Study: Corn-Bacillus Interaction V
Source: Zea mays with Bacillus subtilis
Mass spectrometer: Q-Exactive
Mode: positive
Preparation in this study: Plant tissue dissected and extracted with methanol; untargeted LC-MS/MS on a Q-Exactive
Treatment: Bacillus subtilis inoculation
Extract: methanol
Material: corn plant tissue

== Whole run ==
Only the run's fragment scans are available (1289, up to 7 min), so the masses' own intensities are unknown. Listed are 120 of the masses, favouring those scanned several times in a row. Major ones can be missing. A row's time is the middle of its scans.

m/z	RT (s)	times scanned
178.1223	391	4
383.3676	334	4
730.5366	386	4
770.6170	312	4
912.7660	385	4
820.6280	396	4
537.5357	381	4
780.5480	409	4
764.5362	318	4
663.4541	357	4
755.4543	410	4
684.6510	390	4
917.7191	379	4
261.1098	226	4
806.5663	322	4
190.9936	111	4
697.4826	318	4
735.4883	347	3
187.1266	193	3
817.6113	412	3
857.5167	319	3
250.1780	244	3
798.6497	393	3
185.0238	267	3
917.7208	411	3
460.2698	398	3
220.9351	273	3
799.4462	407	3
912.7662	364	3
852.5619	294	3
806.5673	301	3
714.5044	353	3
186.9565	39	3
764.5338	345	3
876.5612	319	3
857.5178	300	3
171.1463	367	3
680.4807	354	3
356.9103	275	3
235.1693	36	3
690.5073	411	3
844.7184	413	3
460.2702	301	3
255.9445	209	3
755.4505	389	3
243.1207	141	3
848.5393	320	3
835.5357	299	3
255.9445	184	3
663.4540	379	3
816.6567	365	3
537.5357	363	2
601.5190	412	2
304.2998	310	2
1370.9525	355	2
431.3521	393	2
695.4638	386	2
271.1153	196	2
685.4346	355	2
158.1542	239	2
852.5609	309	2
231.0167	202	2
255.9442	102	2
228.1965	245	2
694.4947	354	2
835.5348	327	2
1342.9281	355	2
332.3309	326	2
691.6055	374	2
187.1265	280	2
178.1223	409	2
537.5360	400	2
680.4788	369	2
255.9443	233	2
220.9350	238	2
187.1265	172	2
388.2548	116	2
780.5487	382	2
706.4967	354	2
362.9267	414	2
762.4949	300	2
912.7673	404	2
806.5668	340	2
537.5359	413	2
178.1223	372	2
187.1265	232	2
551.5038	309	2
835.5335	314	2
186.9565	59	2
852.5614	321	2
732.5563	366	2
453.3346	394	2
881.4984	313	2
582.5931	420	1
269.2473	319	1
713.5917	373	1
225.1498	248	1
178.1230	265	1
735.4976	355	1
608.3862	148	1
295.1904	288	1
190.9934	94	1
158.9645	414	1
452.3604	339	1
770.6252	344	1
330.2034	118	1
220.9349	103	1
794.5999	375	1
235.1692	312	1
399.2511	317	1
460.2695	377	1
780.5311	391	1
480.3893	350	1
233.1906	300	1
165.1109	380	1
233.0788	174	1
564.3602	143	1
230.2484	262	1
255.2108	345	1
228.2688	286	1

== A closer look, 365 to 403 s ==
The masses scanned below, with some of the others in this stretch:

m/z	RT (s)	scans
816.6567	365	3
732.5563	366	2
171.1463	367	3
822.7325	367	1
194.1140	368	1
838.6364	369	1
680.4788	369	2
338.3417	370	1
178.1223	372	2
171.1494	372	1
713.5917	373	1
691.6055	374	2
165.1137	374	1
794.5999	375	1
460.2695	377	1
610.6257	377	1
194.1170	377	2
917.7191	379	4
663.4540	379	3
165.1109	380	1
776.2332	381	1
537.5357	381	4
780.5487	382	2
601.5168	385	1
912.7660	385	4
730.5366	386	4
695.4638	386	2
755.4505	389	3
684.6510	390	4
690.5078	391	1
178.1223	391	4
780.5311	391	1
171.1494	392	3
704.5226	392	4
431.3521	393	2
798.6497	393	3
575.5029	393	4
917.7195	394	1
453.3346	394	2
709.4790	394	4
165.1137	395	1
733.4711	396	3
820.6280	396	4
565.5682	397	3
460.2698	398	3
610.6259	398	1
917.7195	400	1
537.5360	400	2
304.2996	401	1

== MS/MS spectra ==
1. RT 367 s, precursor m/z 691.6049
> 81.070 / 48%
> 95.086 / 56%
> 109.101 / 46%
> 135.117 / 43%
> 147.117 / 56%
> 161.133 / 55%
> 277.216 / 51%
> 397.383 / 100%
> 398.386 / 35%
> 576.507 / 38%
Fragments with one fitting formula: 161.133 C12H17+, 147.117 C11H15+, 135.117 C10H15+, 109.101 C8H13+, 95.086 C7H11+, 81.070 C6H9+. No confident formula. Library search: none.

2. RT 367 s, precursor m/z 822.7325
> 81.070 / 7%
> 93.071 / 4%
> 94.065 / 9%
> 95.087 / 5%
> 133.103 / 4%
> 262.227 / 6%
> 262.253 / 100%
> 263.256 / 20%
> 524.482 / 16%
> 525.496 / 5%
Fragments with one fitting formula: 95.087 C7H11+, 94.065 C6H8N+, 81.070 C6H9+. No confident formula. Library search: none.

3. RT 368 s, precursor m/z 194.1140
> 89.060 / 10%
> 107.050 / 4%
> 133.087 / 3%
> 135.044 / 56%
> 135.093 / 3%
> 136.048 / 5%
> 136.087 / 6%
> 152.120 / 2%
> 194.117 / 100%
Fragments with one fitting formula: 133.087 C6H13O3+, 89.060 C4H9O2+. No confident formula. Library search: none.

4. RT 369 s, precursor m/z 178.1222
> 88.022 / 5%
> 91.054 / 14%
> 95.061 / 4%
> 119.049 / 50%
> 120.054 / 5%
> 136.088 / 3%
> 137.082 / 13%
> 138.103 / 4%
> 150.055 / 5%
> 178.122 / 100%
The ion is C11H16NO+.
Peak assignments:
- 178.122: precursor
- 119.049: C8H7O+ (C3H9N lost)
- 91.054: C7H7+ (C4H9NO lost)

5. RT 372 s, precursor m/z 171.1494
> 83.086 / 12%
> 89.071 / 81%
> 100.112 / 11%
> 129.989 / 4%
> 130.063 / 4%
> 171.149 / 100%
Ion C9H19N2O+, likely [M+H]+ of C9H18N2O; structure open.
Peak assignments:
- 171.149: precursor
- 100.112: C6H14N+ (C3H5NO lost)
- 89.071: C3H9N2O+ (C6H10 lost)
- 83.086: C6H11+ (C3H8N2O lost)
Chance of each structure for C9H18N2O [M+H]+:
- 1-Cyclohexyl-3-ethylurea, CCNC(=O)NC1CCCCC1 0.23
- 2-amino-N-cyclohexylpropanamide, CC(N)C(=O)NC1CCCCC1 0.07
- not listed 0.70

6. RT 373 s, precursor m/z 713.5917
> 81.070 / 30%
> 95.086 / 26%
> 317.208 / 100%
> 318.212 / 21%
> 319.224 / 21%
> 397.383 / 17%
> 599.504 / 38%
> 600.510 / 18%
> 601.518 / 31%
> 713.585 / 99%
Fragments with one fitting formula: 95.086 C7H11+, 81.070 C6H9+. No confident formula. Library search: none.

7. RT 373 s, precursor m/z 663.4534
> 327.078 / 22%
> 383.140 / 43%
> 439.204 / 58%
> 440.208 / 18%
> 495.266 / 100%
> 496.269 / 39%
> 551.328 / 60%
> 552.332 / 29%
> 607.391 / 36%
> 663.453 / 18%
Formula C42H63O4P, ion [M+H]+. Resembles Tris(2,4-di-tert-butylphenyl)phosphate (CC(C)(C)c1ccc(OP(=O)(Oc2ccc(C(C)(C)C)cc2C(C)(C)C)Oc2ccc(C(C)(C)C)cc2C(C)(C)C)c(C(C)(C)C)c1) but not peak for peak; possibly an isomer.
Peak assignments:
- 663.453: precursor
- 607.391: C38H56O4P+ (C4H8 lost)
- 551.328: C34H48O4P+
- 495.266: C30H40O4P+
- 439.204: C26H32O4P+
- 383.140: C22H24O4P+
- 327.078: C18H16O4P+

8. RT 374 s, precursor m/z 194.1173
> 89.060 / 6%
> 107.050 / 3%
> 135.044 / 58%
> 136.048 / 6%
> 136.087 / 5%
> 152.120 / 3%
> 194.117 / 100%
The ion is C11H16NO2+.
Peak assignments:
- 194.117: precursor
- 135.044: C8H7O2+ (C3H9N lost)

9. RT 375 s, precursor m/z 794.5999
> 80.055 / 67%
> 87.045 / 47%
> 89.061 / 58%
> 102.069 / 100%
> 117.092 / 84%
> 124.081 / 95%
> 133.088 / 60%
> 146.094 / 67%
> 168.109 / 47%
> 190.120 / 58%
Fragments with one fitting formula: 89.061 C4H9O2+, 87.045 C4H7O2+. No confident formula. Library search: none.

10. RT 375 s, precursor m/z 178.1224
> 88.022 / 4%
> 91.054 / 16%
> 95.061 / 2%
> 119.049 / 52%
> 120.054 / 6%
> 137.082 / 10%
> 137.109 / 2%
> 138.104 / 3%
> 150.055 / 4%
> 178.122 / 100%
The ion is C11H16NO+.
Peak assignments:
- 178.122: precursor
- 119.049: C8H7O+ (C3H9N lost)
- 91.054: C7H7+ (C4H9NO lost)

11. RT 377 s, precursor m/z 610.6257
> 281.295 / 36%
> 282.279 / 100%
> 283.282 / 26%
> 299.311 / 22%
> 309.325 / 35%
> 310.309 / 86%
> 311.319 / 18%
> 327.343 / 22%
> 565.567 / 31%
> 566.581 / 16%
Ion formula probably C38H80N3O2+. This ion alone may not settle the call.
Peak assignments:
- 565.567: C36H73N2O2+ (C2H7N lost)
- 310.309: C20H40NO+
- 309.325: C20H41N2+
- 282.279: C18H36NO+
- 281.295: C18H37N2+

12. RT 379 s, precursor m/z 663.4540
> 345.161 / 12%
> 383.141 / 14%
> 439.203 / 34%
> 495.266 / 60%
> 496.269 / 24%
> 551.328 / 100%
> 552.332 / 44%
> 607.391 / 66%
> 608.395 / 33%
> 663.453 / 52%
[M+H]+ of Tris(2,4-di-tert-butylphenyl)phosphate (C42H63O4P); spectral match. O(c1ccc(C(C)(C)C)cc1C(C)(C)C)P(=O)(Oc1ccc(C(C)(C)C)cc1C(C)(C)C)Oc1ccc(C(C)(C)C)cc1C(C)(C)C.
Peak assignments:
- 663.453: precursor
- 607.391: C38H56O4P+ (C4H8 lost)
- 551.328: C34H48O4P+
- 495.266: C30H40O4P+
- 439.203: C26H32O4P+
- 383.141: C22H24O4P+

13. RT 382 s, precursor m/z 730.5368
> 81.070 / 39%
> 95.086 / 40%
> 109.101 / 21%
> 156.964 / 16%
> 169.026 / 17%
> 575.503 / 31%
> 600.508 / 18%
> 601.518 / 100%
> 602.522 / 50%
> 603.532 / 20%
The ion is C40H77NO8P+.
Peak assignments:
- 603.532: C39H71O4+
- 601.518: C39H69O4+
- 575.503: C37H67O4+
- 169.026: C4H10O5P+
- 109.101: C8H13+
- 95.086: C7H11+
- 81.070: C6H9+

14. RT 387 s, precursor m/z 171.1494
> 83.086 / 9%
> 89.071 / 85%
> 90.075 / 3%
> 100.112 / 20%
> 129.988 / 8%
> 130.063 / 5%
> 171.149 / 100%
Ion C9H19N2O+, likely [M+H]+ of C9H18N2O; structure open.
Peak assignments:
- 171.149: precursor
- 100.112: C6H14N+ (C3H5NO lost)
- 89.071: C3H9N2O+ (C6H10 lost)
- 83.086: C6H11+ (C3H8N2O lost)
Chance of each structure for C9H18N2O [M+H]+:
- 1-Cyclohexyl-3-ethylurea, CCNC(=O)NC1CCCCC1 0.23
- 2-amino-N-cyclohexylpropanamide, CC(N)C(=O)NC1CCCCC1 0.07
- not listed 0.70

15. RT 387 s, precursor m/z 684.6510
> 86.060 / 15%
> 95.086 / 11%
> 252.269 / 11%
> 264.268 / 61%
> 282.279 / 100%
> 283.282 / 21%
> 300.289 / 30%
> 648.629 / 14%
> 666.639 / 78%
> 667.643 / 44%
Ion C42H86NO5+, likely [M+H]+ of C42H85NO5; structure open.
Peak assignments:
- 666.639: C42H84NO4+ (H2O lost)
- 648.629: C42H82NO3+ (2 H2O lost)
- 300.289: C18H38NO2+
- 282.279: C18H36NO+
- 264.268: C18H34N+
- 252.269: C17H34N+
- 95.086: C7H11+
- 86.060: C4H8NO+

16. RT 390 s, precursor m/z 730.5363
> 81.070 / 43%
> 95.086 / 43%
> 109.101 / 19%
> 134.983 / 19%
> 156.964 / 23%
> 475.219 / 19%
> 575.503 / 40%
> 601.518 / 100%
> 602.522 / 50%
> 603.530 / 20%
Ion C40H77NO8P+, likely [M+NH4]+ of C40H73O8P; structure open.
Peak assignments:
- 601.518: C39H69O4+
- 575.503: C37H67O4+
- 134.983: C3H4O4P+
- 109.101: C8H13+
- 95.086: C7H11+
- 81.070: C6H9+

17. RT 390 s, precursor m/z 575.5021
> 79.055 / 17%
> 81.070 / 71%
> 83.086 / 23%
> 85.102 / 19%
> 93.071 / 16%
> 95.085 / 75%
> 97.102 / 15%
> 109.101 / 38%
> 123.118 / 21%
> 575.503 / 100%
Tentative formulas, best first: C37H67O4+, score 0.58. The first would be C37H66O4 as [M+H]+. Under C37H67O4+: assigned product ions: 109.101 C8H13+, 97.102 C7H13+, 95.085 C7H11+, 85.102 C6H13+, 83.086 C6H11+, 81.070 C6H9+, 79.055 C6H7+. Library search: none.

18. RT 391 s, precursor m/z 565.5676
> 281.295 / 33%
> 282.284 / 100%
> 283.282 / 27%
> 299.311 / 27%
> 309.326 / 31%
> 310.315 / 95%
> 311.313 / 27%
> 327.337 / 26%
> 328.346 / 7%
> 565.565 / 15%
The ion is C36H73N2O2+. This scan alone may not settle the call. Some main peaks are unassigned, so the spectrum may be mixed.

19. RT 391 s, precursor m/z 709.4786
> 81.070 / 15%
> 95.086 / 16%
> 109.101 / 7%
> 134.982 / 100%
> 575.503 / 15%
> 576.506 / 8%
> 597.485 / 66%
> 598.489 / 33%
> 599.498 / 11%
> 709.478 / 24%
Ion C38H71NaO8P+, likely [M+Na]+ of C38H71O8P; structure open.
Peak assignments:
- 709.478: precursor
- 599.498: C37H68NaO4+
- 134.982: CH5NaO4P+
- 109.101: C8H13+
- 95.086: C7H11+
- 81.070: C6H9+
Chance of each structure for C38H71O8P [M+Na]+:
- CCCCCC=CCC=CCCCCCCCC(=O)OC(COC(=O)CCCCCCCCCCCCCCC)COP(=O)(O)OC 0.21
- CCCC=CCC=CCCCCCCCC(=O)OC(COC(=O)CCCCCCCCCCCCCCCCC)COP(=O)(O)OC 0.04
- CCCCCC=CCC=CCCCCCCCCCC(=O)OC(COC(=O)CCCCCCCCCCCCC)COP(=O)(O)OC 0.03
- CCCCCCC=CCC=CCCCCCCCC(=O)OC(COC(=O)CCCCCCCCCCCCCC)COP(=O)(O)OC 0.03
- not listed 0.69

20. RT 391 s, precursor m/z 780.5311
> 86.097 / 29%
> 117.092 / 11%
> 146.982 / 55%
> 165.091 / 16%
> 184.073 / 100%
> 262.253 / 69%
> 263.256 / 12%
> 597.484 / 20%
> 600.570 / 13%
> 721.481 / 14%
Fragments with one fitting formula: 86.097 C5H12N+. No confident formula. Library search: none.

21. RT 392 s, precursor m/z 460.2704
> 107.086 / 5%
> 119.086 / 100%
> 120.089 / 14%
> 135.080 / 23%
Fragments with one fitting formula: 119.086 C9H11+. No confident formula. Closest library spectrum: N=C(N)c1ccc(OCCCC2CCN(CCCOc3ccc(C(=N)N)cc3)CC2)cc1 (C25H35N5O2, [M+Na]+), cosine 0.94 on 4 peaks; too weak to name it.

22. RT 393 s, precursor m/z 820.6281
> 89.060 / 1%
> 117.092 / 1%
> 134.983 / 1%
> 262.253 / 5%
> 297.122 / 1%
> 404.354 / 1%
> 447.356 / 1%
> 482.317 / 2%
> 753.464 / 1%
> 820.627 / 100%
Tentatively the lipid HexCer 40:2;O3 (C46H87NO9, [M+Na]+).
Peak assignments:
- 820.627: precursor
- 404.354: C26H46NO2+
- 297.122: C14H19NO6+•
- 262.253: C18H32N+
- 117.092: C6H13O2+

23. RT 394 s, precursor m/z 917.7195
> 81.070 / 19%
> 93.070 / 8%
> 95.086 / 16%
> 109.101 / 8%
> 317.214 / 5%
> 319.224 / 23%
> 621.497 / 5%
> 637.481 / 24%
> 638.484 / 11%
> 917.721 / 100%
Ion formula probably C57H98NaO7+.
Peak assignments:
- 917.721: precursor
- 319.224: C18H32NaO3+
- 109.101: C8H13+
- 95.086: C7H11+
- 93.070: C7H9+
- 81.070: C6H9+

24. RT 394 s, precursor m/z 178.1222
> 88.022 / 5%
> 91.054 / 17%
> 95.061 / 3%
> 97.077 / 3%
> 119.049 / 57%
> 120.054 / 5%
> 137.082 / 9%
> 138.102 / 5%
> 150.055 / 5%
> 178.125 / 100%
Precursor loses C3H9N to 119.049. Tentative formulas, best first: C11H16NO+, score 0.54. The first would be C11H15NO as [M+H]+. Under C11H16NO+: assigned product ions: 119.049 C8H7O+, 91.054 C7H7+. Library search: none.

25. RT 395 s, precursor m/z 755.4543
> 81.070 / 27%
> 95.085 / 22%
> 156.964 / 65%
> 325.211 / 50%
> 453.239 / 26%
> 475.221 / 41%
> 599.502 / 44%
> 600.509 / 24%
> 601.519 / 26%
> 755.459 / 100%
Fragments with one fitting formula: 95.085 C7H11+, 81.070 C6H9+. No confident formula. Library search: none.

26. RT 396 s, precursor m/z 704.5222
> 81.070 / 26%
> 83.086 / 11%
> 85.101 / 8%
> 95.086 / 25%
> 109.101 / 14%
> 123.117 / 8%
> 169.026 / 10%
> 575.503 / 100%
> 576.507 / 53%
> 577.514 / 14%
Ion C38H75NO8P+, likely [M+NH4]+ of C38H71O8P; structure open. Likely class: Glycerophospholipids.
Peak assignments:
- 575.503: C37H67O4+
- 169.026: C4H10O5P+
- 123.117: C9H15+
- 109.101: C8H13+
- 95.086: C7H11+
- 85.101: C6H13+
- 83.086: C6H11+
- 81.070: C6H9+

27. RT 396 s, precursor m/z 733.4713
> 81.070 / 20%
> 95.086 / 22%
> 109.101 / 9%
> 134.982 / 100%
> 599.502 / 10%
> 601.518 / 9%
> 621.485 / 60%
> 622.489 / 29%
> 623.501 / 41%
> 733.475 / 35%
Fragments with one fitting formula: 109.101 C8H13+, 95.086 C7H11+, 81.070 C6H9+. No confident formula. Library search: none.

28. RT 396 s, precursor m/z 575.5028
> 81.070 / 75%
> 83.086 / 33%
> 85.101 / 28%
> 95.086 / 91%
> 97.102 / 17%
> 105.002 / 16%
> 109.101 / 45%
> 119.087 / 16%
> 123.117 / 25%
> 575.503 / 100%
Fragments with one fitting formula: 123.117 C9H15+, 109.101 C8H13+, 95.086 C7H11+, 85.101 C6H13+, 83.086 C6H11+, 81.070 C6H9+. No confident formula. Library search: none.

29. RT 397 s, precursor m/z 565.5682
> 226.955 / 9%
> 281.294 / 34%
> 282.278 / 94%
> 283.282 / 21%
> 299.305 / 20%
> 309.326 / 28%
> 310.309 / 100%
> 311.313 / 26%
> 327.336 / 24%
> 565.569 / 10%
[M+H]+ of C36H72N2O2; probably N-[2-(hexadecanoylamino)ethyl]octadecanamide, CCCCCCCCCCCCCCCCCC(=O)NCCNC(=O)CCCCCCCCCCCCCCC or a near isomer.
Peak assignments:
- 565.569: precursor
- 327.336: C20H43N2O+
- 310.309: C20H40NO+
- 309.326: C20H41N2+
- 299.305: C18H39N2O+
- 282.278: C18H36NO+
- 281.294: C18H37N2+

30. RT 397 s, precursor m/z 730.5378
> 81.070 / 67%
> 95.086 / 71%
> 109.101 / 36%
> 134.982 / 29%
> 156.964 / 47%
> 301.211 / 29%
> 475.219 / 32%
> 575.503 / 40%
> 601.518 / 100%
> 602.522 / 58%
The ion is C40H77NO8P+. This scan alone may not settle the call.
Peak assignments:
- 601.518: C39H69O4+
- 575.503: C37H67O4+
- 109.101: C8H13+
- 95.086: C7H11+
- 81.070: C6H9+

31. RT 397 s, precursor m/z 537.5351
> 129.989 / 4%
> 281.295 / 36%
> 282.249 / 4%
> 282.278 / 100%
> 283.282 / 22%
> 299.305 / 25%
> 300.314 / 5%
Tentatively N-[2-(hexadecanoylamino)ethyl]hexadecanamide, CCCCCCCCCCCCCCCC(=O)NCCNC(=O)CCCCCCCCCCCCCCC or a related isomer (C34H68N2O2, [M+H]+).
Peak assignments:
- 299.305: C18H39N2O+
- 282.278: C18H36NO+
- 281.295: C18H37N2+

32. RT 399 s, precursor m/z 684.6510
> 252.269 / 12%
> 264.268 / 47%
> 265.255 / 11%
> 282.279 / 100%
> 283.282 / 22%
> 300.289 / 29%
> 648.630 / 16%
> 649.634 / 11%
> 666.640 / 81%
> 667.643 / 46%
Ion C42H86NO5+, likely [M+H]+ of C42H85NO5; structure open.
Peak assignments:
- 666.640: C42H84NO4+ (H2O lost)
- 648.630: C42H82NO3+ (2 H2O lost)
- 300.289: C18H38NO2+
- 282.279: C18H36NO+
- 264.268: C18H34N+
- 252.269: C17H34N+

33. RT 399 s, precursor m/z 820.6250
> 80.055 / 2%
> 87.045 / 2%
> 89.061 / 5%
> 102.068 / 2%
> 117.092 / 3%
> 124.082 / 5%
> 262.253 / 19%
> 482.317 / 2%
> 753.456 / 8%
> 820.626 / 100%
Ion formula probably C48H87NO7P+. This scan alone may not settle the call.
Peak assignments:
- 820.626: precursor
- 482.317: C27H47O5P+•
- 262.253: C18H32N+
- 87.045: C4H7O2+

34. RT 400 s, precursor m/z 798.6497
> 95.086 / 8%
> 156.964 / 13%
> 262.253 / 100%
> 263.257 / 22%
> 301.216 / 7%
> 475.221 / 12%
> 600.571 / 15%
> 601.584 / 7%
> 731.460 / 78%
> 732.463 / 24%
Comes out with scan 22, and the two masses fit one molecule, C46H87NO9, as [M+Na]+ there and [M+H]+ here. That would make the ion C46H88NO9+.

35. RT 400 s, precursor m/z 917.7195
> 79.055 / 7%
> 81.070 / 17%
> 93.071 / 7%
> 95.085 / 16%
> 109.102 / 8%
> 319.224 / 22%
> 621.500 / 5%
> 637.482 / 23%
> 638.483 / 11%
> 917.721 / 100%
Ion formula probably C57H98NaO7+.
Peak assignments:
- 917.721: precursor
- 319.224: C18H32NaO3+
- 95.085: C7H11+
- 93.071: C7H9+
- 81.070: C6H9+
- 79.055: C6H7+

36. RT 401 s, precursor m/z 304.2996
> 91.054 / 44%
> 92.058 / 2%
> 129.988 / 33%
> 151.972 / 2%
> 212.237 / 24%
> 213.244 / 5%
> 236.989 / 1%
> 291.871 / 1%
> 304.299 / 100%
The ion is C21H38N+. This scan alone may not settle the call.
Peak assignments:
- 304.299: precursor
- 212.237: C14H30N+ (C7H8 lost)
- 91.054: C7H7+

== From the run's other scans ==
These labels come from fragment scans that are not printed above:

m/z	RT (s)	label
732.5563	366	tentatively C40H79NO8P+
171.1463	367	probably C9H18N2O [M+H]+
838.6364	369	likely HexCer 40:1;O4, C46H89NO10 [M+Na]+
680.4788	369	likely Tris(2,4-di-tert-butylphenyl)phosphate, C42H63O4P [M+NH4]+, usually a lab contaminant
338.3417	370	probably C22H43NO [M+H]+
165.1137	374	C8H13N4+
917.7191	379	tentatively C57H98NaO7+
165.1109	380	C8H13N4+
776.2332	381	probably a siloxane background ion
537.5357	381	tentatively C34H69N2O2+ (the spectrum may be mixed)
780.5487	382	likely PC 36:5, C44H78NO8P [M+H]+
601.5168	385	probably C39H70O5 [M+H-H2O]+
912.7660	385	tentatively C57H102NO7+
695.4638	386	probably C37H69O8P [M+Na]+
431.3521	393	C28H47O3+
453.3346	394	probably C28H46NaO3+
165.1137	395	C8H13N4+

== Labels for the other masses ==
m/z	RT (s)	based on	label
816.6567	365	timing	probably [M+H]+ of the molecule that gives 838.6364 (likely HexCer 40:1;O4)
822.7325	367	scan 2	unknown
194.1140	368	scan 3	unknown
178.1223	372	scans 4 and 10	C11H16NO+
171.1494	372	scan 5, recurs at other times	probably C9H18N2O [M+H]+ (perhaps background, or a peak's tail)
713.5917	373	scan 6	unknown
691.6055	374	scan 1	unknown
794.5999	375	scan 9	unknown
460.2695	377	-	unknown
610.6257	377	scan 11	tentatively C38H80N3O2+
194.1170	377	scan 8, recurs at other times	C11H16NO2+ (perhaps background, or a peak's tail)
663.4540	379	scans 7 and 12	putatively Tris(2,4-di-tert-butylphenyl)phosphate, C42H63O4P [M+H]+, usually a lab contaminant
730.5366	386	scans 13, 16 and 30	probably C40H73O8P [M+NH4]+
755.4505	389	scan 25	unknown
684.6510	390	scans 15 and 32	probably C42H85NO5 [M+H]+
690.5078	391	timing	probably [M+NH4]+ of the molecule that gives 695.4638 (C37H69O8P)
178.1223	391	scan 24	unknown
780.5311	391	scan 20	unknown
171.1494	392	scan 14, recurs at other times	probably C9H18N2O [M+H]+ (perhaps background, or a peak's tail)
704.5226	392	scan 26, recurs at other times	probably C38H71O8P [M+NH4]+ (perhaps background, or a peak's tail)
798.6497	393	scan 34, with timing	probably [M+H]+ of the molecule that gives 820.6280 (tentatively HexCer 40:2;O3)
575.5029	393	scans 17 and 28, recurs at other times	unknown (perhaps background, or a peak's tail)
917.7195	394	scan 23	tentatively C57H98NaO7+
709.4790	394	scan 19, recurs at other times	probably C38H71O8P [M+Na]+ (perhaps background, or a peak's tail)
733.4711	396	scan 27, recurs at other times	unknown (perhaps background, or a peak's tail)
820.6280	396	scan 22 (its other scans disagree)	tentatively HexCer 40:2;O3, C46H87NO9 [M+Na]+
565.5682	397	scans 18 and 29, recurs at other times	likely N-[2-(hexadecanoylamino)ethyl]octadecanamide or an isomer, C36H72N2O2 [M+H]+, usually a lab contaminant (perhaps background, or a peak's tail)
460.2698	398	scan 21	unknown
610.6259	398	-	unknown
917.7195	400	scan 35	tentatively C57H98NaO7+
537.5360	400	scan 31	tentatively N-[2-(hexadecanoylamino)ethyl]hexadecanamide or an isomer, C34H68N2O2 [M+H]+, usually a lab contaminant
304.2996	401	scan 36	probably C21H38N+

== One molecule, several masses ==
- At 369 s, 2 masses probably come from one molecule, likely HexCer 40:1;O4 (C46H89NO10): 838.6364 [M+Na]+ and 816.6567 [M+H]+.
- At 386 s, 2 masses probably come from one molecule, C37H69O8P: 695.4638 [M+Na]+ and 690.5078 [M+NH4]+.
- At 396 s, 2 masses probably come from one molecule, tentatively HexCer 40:2;O3 (C46H87NO9): 820.6280 [M+Na]+ and 798.6497 [M+H]+.